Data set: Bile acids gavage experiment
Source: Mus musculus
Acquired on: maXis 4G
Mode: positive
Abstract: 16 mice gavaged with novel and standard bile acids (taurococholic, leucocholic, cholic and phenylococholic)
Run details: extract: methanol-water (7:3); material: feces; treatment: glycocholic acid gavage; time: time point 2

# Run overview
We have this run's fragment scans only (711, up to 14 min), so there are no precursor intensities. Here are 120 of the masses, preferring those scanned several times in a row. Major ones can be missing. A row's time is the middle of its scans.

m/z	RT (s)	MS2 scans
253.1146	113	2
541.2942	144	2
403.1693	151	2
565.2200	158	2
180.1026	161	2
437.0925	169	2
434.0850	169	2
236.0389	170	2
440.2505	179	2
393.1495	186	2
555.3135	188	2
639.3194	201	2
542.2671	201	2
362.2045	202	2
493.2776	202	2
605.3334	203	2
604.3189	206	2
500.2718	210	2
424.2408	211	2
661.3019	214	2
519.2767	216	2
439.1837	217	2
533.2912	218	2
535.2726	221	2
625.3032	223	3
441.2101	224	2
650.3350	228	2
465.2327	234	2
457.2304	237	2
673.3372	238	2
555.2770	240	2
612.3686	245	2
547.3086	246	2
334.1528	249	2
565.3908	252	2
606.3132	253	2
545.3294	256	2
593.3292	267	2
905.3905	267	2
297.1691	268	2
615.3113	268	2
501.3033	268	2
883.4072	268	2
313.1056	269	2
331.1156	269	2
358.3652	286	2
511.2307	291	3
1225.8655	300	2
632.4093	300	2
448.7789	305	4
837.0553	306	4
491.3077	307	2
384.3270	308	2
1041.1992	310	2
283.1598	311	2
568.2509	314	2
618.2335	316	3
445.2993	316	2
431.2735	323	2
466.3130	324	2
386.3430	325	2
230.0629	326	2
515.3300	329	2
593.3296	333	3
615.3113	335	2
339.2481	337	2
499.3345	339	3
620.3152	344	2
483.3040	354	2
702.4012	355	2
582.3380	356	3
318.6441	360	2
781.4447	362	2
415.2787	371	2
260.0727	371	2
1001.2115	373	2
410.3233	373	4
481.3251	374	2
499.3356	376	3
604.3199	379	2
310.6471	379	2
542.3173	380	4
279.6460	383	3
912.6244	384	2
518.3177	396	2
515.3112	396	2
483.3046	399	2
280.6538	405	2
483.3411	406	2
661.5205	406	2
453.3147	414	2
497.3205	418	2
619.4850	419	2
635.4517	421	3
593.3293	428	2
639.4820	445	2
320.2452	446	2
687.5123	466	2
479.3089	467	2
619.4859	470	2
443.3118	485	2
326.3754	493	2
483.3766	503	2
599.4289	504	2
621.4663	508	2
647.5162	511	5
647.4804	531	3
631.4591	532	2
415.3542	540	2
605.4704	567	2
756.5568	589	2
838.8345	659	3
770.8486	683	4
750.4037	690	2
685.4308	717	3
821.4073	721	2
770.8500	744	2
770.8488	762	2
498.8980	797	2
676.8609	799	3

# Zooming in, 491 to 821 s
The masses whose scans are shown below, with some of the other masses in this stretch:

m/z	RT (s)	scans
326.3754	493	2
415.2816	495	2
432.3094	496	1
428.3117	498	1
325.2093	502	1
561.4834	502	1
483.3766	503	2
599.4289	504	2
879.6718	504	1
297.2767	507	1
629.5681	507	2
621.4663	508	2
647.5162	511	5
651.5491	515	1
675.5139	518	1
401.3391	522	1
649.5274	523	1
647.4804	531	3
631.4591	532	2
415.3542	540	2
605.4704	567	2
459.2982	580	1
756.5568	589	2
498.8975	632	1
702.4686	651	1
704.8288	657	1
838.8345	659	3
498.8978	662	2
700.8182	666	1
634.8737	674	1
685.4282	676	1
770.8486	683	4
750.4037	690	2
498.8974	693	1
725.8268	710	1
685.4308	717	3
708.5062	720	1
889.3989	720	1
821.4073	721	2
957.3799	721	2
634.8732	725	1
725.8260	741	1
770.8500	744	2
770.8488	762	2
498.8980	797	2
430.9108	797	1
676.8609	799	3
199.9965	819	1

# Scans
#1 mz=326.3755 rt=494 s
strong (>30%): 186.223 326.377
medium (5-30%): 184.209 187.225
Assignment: [M]+ of C22H48N: Didecyl-dimethylammonium, CCCCCCCCCC[N+](C)(C)CCCCCCCCCC, or an isomer much like it.
Assigned peaks: 326.377 precursor; 186.223 C12H28N+

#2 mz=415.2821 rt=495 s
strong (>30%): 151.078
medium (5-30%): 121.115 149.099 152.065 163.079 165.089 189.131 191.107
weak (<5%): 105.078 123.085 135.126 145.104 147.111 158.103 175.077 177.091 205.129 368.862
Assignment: Ion formula probably C26H39O4+. This scan alone may not settle the call. Some main peaks are unassigned, so the spectrum may be mixed.

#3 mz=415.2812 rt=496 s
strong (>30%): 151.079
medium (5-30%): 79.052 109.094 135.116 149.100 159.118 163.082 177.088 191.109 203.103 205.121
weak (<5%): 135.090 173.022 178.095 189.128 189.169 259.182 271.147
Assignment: Ion formula probably C26H39O4+. This scan alone may not settle the call. Some main peaks are unassigned, so the spectrum may be mixed.

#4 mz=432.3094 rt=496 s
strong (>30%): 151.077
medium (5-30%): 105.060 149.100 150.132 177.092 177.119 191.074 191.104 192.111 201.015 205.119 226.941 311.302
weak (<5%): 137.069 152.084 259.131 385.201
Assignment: Ion formula C26H42NO4+; adduct and structure open. Some main peaks are unassigned, so the spectrum may be mixed.

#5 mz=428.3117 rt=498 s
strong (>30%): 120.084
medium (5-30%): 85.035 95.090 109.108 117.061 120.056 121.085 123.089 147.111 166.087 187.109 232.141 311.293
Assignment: Ion formula C27H42NO3+; adduct and structure open. This scan alone may not settle the call. Some main peaks are unassigned, so the spectrum may be mixed.

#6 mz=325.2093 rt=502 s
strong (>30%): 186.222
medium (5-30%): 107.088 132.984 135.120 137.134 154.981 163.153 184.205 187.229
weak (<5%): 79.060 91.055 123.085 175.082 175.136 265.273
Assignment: Formula candidates: C17H29N2O4+, score 0.13. Fragments with one fitting formula: 137.134 C10H17+.

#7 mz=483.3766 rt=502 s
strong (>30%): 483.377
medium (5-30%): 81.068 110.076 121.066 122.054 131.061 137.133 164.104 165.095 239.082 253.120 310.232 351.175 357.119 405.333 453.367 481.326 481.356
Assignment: Mass differences fit CH2O to 453.367, C6H6 to 405.333. Fragments with one fitting formula: 137.133 C10H17+, 121.066 C8H9O+.

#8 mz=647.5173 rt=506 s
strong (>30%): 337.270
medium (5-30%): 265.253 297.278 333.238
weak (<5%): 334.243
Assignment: Formula candidates: C35H71N2O8+, score 0.34.

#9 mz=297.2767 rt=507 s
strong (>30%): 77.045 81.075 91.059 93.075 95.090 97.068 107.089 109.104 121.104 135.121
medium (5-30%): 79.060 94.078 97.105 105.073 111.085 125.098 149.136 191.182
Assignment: Ion formula C19H37O2+; adduct and structure open. This scan alone may not settle the call. Some main peaks are unassigned, so the spectrum may be mixed.

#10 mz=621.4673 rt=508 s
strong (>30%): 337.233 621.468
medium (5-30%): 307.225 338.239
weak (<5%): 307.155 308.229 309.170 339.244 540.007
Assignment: Ion formula probably C35H66NaO7+.
Assigned peaks: 621.468 precursor; 337.233 C18H34NaO4+

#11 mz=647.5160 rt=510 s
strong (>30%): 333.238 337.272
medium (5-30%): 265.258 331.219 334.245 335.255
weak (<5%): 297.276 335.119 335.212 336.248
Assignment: Ion formula probably C38H72NaO6+. This scan alone may not settle the call.
Assigned peaks: 335.255 C19H36NaO3+

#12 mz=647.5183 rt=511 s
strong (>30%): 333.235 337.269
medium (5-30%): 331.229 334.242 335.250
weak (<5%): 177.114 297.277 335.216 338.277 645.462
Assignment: Ion formula probably C38H72NaO6+. This scan alone may not settle the call.
Assigned peaks: 337.269 C19H38NaO3+; 331.229 C21H31O3+; 297.277 C19H37O2+

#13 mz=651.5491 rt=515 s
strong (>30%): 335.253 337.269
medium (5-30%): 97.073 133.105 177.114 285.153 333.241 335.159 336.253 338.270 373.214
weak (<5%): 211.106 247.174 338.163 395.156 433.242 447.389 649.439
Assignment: Ion formula probably C38H76NaO6+. This scan alone may not settle the call.

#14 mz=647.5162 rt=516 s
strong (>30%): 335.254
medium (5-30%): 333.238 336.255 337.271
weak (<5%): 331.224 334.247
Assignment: Ion formula probably C38H72NaO6+. This scan alone may not settle the call.
Assigned peaks: 337.271 C19H38NaO3+; 335.254 C19H36NaO3+; 333.238 C19H34NaO3+

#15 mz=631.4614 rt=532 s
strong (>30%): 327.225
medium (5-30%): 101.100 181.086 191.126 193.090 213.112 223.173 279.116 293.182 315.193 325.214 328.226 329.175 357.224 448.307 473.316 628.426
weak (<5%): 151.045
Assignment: Ion formula probably C40H64NaO4+. This scan alone may not settle the call. Some main peaks are unassigned, so the spectrum may be mixed.

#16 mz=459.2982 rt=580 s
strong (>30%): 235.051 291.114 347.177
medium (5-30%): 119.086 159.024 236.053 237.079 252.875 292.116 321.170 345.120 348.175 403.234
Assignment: Likely formula C28H43O3P ([M+H]+, ion C28H44O3P+).
Structure candidates for C28H43O3P [M+H]+, most likely first: bis(2,4-ditert-butylphenyl) hydrogen phosphite, CC(C)(C)c1ccc(OP(O)Oc2ccc(C(C)(C)C)cc2C(C)(C)C)c(C(C)(C)C)c1 49%; bis(3,5-ditert-butylphenyl) hydrogen phosphite, CC(C)(C)c1cc(OP(O)Oc2cc(C(C)(C)C)cc(C(C)(C)C)c2)cc(C(C)(C)C)c1 3%; bis(3,4-ditert-butylphenyl) hydrogen phosphite, CC(C)(C)c1ccc(OP(O)Oc2ccc(C(C)(C)C)c(C(C)(C)C)c2)cc1C(C)(C)C 3%; none of these 45%
Assigned peaks: 347.177 C20H28O3P+; 291.114 C16H20O3P+; 235.051 C12H12O3P+; 119.086 C9H11+

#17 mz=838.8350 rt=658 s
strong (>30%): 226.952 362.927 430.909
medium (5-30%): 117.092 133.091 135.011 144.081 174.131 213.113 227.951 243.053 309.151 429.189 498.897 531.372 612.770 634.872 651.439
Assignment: Likely salt cluster ion. This scan alone may not settle the call.

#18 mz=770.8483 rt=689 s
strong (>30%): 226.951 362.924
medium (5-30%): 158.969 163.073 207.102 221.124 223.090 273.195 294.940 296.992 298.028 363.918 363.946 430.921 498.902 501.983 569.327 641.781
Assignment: Likely salt cluster ion. This scan alone may not settle the call.

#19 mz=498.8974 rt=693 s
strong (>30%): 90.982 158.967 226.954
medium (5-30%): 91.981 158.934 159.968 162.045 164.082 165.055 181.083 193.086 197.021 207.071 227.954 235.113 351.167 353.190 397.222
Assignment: Likely salt cluster ion. This scan alone may not settle the call.

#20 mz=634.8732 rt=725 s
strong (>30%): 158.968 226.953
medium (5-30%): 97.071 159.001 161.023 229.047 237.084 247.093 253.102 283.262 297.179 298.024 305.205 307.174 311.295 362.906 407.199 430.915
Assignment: Likely salt cluster ion.

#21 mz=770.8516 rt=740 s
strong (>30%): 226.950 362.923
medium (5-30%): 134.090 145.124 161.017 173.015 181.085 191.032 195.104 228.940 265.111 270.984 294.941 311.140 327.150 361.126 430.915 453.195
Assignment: Likely salt cluster ion. This scan alone may not settle the call.

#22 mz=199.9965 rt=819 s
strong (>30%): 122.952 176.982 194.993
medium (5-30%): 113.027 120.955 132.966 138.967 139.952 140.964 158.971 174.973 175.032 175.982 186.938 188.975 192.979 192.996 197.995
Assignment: Likely inorganic or metal-containing ion.

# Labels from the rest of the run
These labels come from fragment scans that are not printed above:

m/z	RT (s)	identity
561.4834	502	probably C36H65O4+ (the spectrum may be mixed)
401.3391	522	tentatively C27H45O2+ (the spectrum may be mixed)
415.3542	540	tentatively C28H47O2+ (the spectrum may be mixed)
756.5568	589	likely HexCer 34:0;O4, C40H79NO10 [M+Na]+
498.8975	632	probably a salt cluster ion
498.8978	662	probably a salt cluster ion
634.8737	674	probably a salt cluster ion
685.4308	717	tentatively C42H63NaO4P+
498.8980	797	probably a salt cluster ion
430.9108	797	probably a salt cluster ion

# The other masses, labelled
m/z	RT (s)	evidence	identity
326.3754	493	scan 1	Didecyl-dimethylammonium or an isomer, C22H48N [M]+, usually a lab contaminant
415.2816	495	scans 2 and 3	tentatively C26H39O4+ (the spectrum may be mixed)
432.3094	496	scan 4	probably C26H42NO4+ (the spectrum may be mixed)
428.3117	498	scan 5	probably C27H42NO3+ (the spectrum may be mixed)
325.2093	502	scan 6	unlabelled
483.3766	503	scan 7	unlabelled
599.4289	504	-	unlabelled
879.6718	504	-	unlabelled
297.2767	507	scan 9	probably C19H37O2+ (the spectrum may be mixed)
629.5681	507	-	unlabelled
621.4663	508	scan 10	tentatively C35H66NaO7+
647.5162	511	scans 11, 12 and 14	tentatively C38H72NaO6+
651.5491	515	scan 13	tentatively C38H76NaO6+
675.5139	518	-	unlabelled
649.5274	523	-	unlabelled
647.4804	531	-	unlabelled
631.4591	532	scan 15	tentatively C40H64NaO4+ (the spectrum may be mixed)
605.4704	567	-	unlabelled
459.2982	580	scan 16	probably C28H43O3P [M+H]+
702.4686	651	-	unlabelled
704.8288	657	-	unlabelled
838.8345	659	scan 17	probably a salt cluster ion
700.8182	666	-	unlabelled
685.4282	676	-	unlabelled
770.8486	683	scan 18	probably a salt cluster ion
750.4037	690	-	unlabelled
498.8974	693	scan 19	probably a salt cluster ion
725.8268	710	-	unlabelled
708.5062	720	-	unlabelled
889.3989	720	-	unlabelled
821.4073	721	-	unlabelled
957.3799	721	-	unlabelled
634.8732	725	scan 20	probably a salt cluster ion
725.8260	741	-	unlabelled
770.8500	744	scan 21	probably a salt cluster ion
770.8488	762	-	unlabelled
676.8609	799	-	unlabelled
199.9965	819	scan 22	probably an inorganic or metal-containing ion